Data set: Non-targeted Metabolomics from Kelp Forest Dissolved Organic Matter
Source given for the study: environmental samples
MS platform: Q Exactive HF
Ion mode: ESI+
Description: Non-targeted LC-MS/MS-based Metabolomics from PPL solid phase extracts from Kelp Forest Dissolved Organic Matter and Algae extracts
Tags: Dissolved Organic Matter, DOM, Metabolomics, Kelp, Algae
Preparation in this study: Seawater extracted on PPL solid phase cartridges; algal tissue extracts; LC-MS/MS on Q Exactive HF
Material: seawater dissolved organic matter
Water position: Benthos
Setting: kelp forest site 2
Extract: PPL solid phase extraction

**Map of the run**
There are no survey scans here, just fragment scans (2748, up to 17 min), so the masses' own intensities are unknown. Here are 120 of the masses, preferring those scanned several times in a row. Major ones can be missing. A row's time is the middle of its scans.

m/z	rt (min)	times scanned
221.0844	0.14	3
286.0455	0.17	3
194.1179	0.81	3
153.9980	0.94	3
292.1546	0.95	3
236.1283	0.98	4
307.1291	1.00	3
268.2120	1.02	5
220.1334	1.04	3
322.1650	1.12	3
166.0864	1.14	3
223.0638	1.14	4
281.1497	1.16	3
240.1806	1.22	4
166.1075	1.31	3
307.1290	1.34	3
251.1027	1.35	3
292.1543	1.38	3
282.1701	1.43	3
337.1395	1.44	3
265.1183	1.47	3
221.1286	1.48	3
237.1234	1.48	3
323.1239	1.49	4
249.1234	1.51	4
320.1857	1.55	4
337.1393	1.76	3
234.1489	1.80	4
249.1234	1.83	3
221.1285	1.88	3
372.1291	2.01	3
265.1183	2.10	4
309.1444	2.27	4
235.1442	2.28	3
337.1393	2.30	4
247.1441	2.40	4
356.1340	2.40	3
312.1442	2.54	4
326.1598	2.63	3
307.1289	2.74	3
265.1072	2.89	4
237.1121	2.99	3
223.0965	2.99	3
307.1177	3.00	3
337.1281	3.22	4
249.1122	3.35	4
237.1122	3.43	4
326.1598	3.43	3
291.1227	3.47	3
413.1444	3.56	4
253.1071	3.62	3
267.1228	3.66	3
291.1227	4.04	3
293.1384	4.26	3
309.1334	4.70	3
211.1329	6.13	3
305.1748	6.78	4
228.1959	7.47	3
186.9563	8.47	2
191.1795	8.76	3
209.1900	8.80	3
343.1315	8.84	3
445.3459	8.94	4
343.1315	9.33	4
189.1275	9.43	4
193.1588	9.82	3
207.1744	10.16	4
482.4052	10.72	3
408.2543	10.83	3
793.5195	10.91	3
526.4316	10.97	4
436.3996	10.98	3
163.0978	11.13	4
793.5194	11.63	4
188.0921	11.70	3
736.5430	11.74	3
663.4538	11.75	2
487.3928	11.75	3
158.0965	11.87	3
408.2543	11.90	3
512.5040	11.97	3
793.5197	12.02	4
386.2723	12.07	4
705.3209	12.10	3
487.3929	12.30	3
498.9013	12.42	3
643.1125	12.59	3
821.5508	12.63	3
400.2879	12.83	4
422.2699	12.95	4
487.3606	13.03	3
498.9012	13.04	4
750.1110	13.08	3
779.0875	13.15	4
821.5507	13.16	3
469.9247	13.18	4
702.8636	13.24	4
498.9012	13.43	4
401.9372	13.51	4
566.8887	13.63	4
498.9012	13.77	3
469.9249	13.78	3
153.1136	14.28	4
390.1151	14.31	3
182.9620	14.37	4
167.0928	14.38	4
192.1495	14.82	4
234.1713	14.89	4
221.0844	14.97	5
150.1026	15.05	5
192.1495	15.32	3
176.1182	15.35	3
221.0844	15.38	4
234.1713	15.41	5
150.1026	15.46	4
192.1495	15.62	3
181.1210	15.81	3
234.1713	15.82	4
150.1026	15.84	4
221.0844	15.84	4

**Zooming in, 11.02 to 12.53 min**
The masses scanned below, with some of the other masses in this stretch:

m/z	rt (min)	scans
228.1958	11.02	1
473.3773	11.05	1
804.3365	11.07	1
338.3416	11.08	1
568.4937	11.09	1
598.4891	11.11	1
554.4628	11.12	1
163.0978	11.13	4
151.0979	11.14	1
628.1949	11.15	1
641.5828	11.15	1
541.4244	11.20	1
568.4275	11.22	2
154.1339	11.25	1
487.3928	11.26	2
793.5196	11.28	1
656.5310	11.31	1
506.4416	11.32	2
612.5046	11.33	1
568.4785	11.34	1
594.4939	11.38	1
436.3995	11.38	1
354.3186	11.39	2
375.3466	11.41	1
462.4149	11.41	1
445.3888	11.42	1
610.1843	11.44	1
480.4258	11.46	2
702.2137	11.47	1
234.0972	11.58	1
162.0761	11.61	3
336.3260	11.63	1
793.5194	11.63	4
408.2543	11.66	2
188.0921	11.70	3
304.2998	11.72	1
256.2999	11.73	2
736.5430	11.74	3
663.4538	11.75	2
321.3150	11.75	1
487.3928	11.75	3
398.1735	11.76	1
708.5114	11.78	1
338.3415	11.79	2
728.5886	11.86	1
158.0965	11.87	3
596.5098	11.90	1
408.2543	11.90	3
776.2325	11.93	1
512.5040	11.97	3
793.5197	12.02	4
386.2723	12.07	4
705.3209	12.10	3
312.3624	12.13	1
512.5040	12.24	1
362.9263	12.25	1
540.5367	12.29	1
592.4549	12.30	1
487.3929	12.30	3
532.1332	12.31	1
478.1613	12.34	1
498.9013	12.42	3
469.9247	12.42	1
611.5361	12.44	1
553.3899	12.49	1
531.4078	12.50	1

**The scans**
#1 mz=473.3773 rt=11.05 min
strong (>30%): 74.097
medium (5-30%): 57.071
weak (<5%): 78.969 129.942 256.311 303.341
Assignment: By mass alone: 74.097 C4H12N+. Tentative formulas, best first: C26H53N2O3S+ 0.16. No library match.

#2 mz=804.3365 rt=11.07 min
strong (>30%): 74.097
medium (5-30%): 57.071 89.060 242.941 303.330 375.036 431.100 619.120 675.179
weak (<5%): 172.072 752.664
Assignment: By mass alone: 89.060 C4H9O2+, 74.097 C4H12N+. Formula: undetermined. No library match.

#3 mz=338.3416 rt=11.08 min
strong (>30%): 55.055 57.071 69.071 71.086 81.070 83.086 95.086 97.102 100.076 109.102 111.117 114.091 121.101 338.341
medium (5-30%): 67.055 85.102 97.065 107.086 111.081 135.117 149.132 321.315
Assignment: Neutral losses: NH3 to 321.315. Likely formula C22H43NO ([M+H]+, ion C22H44NO+). (p = 0.94) Likely class: Fatty Acyls.

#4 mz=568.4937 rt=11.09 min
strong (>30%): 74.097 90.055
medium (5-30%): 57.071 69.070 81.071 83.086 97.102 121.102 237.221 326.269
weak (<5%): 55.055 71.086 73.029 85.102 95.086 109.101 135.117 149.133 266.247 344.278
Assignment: [M+H]+ of C34H65NO5; a weak lead is CC(C)CCCCCCCCCCCC(=O)OC(CCCCCCCCCCCC(C)C)CC(=O)NCC(=O)O or something close to it. (p = 0.51) Likely class: Carboxylic acids and derivatives.

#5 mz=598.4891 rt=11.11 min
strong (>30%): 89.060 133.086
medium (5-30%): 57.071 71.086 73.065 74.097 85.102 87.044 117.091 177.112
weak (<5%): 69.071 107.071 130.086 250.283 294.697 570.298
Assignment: The ion is C31H68NO9+. (p = 1.00) Likely class: Organooxygen compounds.

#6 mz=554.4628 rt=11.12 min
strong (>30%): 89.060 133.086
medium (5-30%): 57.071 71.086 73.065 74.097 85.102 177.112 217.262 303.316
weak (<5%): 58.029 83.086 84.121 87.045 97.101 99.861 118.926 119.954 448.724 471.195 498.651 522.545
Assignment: The ion is C29H64NO8+. (p = 1.00) Likely class: Organooxygen compounds.

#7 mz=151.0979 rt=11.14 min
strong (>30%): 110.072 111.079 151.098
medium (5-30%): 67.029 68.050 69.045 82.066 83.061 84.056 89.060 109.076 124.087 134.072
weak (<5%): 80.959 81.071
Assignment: The ion is C7H11N4+. (p = 0.99)

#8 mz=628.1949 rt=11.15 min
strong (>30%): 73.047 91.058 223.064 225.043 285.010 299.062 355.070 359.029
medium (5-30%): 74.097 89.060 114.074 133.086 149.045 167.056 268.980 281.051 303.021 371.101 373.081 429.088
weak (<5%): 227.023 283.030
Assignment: Reads as siloxane background ion. (p = 0.95)

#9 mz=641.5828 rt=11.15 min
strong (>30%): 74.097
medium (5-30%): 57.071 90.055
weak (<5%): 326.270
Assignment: By mass alone: 90.055 C3H8NO2+, 74.097 C4H12N+. Tentative formulas, best first: C38H77N2O5+ 0.49. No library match.

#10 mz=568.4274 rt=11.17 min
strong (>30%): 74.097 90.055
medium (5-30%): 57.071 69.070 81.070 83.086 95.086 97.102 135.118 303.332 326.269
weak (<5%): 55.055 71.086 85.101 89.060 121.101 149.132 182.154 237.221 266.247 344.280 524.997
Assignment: By mass alone: 90.055 C3H8NO2+, 83.086 C6H11+, 81.070 C6H9+, 74.097 C4H12N+, 57.071 C4H9+. Formula: undetermined. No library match.

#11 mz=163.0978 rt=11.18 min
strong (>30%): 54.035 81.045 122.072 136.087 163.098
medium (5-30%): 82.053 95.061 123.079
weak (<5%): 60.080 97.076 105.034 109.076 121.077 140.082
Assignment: The ion is C8H11N4+. (p = 1.00)

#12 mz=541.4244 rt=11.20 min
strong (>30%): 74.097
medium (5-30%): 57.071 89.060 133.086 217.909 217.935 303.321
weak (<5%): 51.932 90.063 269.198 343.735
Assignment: By mass alone: 133.086 C6H13O3+, 89.060 C4H9O2+, 74.097 C4H12N+. Formula: undetermined. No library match.

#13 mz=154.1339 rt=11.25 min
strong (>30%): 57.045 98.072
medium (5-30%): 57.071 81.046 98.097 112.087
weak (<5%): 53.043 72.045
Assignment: Likely formula C8H15N3 ([M+H]+, ion C8H16N3+). (p = 0.95)

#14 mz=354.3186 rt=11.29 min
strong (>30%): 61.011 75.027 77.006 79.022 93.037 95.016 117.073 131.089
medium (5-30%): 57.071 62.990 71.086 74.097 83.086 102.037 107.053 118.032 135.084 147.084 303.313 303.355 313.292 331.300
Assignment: By mass alone: 71.086 C5H11+. Formula: undetermined. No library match.

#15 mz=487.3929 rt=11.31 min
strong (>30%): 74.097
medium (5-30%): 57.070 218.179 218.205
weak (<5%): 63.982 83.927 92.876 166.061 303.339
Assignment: By mass alone: 74.097 C4H12N+, 57.070 C4H9+. Tentative formulas, best first: C27H55N2O3S+ 0.25. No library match.

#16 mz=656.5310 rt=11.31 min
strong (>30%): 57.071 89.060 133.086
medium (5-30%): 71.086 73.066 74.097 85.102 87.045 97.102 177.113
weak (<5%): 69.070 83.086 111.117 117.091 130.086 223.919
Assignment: Likely CCCCCCCCCCCCCCCCOCCOCCOCCOCCOCCOCCOCCOCCOCCO or a close isomer (C34H70O10, [M+NH4]+). (p = 0.71) Likely class: Organooxygen compounds.

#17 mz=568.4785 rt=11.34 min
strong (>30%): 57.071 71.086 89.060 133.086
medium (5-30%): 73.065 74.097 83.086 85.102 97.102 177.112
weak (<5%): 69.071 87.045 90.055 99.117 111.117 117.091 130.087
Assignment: The ion is C30H66NO8+. (p = 1.00)

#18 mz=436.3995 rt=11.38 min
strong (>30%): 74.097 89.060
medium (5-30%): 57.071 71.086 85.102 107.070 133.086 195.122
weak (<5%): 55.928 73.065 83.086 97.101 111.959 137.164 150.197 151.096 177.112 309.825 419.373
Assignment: The ion is C24H54NO5+. (p = 0.99) Likely class: Organooxygen compounds.

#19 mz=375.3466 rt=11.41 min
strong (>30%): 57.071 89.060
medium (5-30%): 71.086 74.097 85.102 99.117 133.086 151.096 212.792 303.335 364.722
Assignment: [M+H]+ of C22H46O4; a weak lead is 1-[2-[2-(2-butoxyethoxy)ethoxy]ethoxy]dodecane, CCCCCCCCCCCCOCCOCCOCCOCCCC or something close to it. (p = 0.60) Likely class: Organooxygen compounds.

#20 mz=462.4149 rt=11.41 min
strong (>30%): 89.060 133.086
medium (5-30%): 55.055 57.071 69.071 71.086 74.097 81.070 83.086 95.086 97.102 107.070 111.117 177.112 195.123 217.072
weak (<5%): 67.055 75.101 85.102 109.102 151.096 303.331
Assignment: [M+NH4]+ of C26H52O5; a weak lead is 2-[2-[2-(2-octadec-9-enoxyethoxy)ethoxy]ethoxy]ethanol, CCCCCCCCC=CCCCCCCCCOCCOCCOCCOCCO or something close to it. (p = 0.63)

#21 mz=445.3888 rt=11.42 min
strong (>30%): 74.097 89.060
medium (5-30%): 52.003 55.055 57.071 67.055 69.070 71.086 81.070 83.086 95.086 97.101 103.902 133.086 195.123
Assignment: Appears at about the same time as scan 20, and the two masses fit one molecule, C26H52O5, as [M+NH4]+ there and [M+H]+ here. That would make the ion C26H53O5+.
Structure candidates for C26H52O5 [M+H]+, most likely first:
  2-[2-[2-(2-octadec-9-enoxyethoxy)ethoxy]ethoxy]ethanol, CCCCCCCCC=CCCCCCCCCOCCOCCOCCOCCO: 0.45
  none of these: 0.55

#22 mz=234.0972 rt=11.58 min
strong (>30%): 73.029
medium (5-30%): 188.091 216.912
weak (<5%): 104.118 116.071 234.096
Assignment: The ion is C9H16NO6+. (p = 0.99). Likely class: Carboxylic acids and derivatives.
Structure candidates for C9H15NO6 [M+H]+, most likely first:
  2-[bis(2-formyloxyethyl)amino]ethyl formate, O=COCCN(CCOC=O)CCOC=O: 0.42
  3-[bis(2-formyloxyethyl)amino]propanoic acid, O=COCCN(CCOC=O)CCC(=O)O: 0.05
  3-[bis(2-carboxyethyl)amino]propanoic acid, O=C(O)CCN(CCC(=O)O)CCC(=O)O: 0.04
  none of these: 0.49

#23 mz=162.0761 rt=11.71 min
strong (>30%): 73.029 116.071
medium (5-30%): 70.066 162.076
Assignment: The ion is C6H12NO4+. (p = 0.99)

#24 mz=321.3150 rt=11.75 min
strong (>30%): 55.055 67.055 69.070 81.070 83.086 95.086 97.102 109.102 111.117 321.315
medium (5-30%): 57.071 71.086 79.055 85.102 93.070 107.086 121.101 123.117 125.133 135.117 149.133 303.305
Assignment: The ion is C22H41O+. (p = 1.00) Likely class: Fatty Acyls.

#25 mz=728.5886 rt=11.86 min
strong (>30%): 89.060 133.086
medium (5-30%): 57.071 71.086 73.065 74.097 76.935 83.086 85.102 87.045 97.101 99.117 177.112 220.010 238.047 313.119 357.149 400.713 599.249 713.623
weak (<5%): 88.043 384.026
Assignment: The ion is C38H82NO11+. (p = 0.94) Likely class: Organooxygen compounds.

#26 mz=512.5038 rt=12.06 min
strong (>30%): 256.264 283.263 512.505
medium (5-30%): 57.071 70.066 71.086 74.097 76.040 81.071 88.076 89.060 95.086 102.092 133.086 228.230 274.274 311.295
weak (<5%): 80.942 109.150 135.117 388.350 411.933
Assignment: The ion is C32H66NO3+. (p = 0.99)

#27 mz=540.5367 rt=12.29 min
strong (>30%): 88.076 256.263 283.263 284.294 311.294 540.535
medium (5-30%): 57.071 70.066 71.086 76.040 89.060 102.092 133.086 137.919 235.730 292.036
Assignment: The ion is C34H70NO3+. (p = 0.99)

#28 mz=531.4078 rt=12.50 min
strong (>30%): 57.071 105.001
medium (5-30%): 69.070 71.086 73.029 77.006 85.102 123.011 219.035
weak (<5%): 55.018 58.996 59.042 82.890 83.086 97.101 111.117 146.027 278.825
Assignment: Likely CCCCCCCCCCCCOC(=O)CCSCCC(=O)OCCCCCCC(O)CCCCC or a close isomer (C30H58O5S, [M+H]+). (p = 0.87) Likely class: Carboxylic acids and derivatives.

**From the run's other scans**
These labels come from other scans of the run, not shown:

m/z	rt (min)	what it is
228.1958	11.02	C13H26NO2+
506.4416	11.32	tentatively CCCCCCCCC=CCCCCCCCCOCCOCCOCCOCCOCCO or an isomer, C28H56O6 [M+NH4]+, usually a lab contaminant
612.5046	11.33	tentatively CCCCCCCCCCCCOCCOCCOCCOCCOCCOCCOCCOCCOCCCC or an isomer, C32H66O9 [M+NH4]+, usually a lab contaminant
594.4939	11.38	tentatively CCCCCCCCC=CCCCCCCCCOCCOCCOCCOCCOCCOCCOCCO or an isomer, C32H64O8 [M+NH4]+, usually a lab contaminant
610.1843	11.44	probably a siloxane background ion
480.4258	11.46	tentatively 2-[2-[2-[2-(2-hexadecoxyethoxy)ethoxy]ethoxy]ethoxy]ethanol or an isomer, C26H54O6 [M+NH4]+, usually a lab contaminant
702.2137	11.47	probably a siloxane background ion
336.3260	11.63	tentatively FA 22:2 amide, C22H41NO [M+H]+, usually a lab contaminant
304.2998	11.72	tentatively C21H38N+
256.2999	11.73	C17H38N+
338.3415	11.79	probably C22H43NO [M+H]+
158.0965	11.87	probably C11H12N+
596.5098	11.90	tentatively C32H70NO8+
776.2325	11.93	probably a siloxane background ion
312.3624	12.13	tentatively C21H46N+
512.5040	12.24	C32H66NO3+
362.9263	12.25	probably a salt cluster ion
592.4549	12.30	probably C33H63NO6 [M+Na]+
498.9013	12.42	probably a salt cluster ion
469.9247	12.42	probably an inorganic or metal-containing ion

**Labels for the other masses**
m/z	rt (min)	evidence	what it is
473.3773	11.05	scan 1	no label
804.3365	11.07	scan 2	no label
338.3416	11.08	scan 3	probably C22H43NO [M+H]+
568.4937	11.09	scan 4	tentatively CC(C)CCCCCCCCCCCC(=O)OC(CCCCCCCCCCCC(C)C)CC(=O)NCC(=O)O or an isomer, C34H65NO5 [M+H]+
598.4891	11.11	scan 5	C31H68NO9+
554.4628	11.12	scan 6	C29H64NO8+
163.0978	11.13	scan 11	C8H11N4+
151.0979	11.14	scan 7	C7H11N4+
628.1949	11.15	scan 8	probably a siloxane background ion
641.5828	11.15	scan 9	no label
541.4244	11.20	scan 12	no label
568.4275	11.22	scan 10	no label
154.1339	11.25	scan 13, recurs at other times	probably C8H15N3 [M+H]+ (perhaps background, or a peak's tail)
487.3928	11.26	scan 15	no label
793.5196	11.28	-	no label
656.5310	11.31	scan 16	likely CCCCCCCCCCCCCCCCOCCOCCOCCOCCOCCOCCOCCOCCOCCO or an isomer, C34H70O10 [M+NH4]+, usually a lab contaminant
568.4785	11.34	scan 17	C30H66NO8+, in a PEG-type series, so probably a contaminant
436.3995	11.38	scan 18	C24H54NO5+, in a PEG-type series, so probably a contaminant
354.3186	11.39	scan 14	no label
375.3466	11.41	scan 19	tentatively 1-[2-[2-(2-butoxyethoxy)ethoxy]ethoxy]dodecane or an isomer, C22H46O4 [M+H]+, usually a lab contaminant
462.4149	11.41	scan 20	tentatively 2-[2-[2-(2-octadec-9-enoxyethoxy)ethoxy]ethoxy]ethanol or an isomer, C26H52O5 [M+NH4]+, usually a lab contaminant
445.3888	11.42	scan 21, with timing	probably [M+H]+ of the molecule that gives 462.4149 (C26H52O5), usually a lab contaminant
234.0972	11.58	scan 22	C9H16NO6+
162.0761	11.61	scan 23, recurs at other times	C6H12NO4+ (perhaps background, or a peak's tail)
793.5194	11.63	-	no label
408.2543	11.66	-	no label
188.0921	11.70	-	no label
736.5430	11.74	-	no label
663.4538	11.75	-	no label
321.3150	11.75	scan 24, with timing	probably [M+H-NH3]+ of the molecule that gives 338.3415 (C22H43NO)
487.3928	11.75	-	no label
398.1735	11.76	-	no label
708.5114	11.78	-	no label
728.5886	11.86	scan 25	C38H82NO11+
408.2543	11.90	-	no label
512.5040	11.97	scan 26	C32H66NO3+
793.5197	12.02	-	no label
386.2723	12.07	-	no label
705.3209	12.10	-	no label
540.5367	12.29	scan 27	C34H70NO3+
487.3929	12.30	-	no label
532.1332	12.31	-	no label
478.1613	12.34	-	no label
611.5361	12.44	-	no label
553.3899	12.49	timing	probably [M+Na]+ of the molecule that gives 531.4078 (likely CCCCCCCCCCCCOC(=O)CCSCCC(=O)OCCCCCCC(O)CCCCC or an isomer), usually a lab contaminant
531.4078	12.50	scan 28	likely CCCCCCCCCCCCOC(=O)CCSCCC(=O)OCCCCCCC(O)CCCCC or an isomer, C30H58O5S [M+H]+, usually a lab contaminant

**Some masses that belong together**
- At 11.41 min, 2 masses probably come from one molecule, tentatively 2-[2-[2-(2-octadec-9-enoxyethoxy)ethoxy]ethoxy]ethanol or an isomer (C26H52O5), usually a lab contaminant: 462.4149 [M+NH4]+ and 445.3888 [M+H]+.
- At 11.79 min, 2 masses probably come from one molecule, C22H43NO: 338.3415 [M+H]+ and 321.3150 [M+H-NH3]+.
- At 12.50 min, 2 masses probably come from one molecule, likely CCCCCCCCCCCCOC(=O)CCSCCC(=O)OCCCCCCC(O)CCCCC or an isomer (C30H58O5S), usually a lab contaminant: 531.4078 [M+H]+ and 553.3899 [M+Na]+.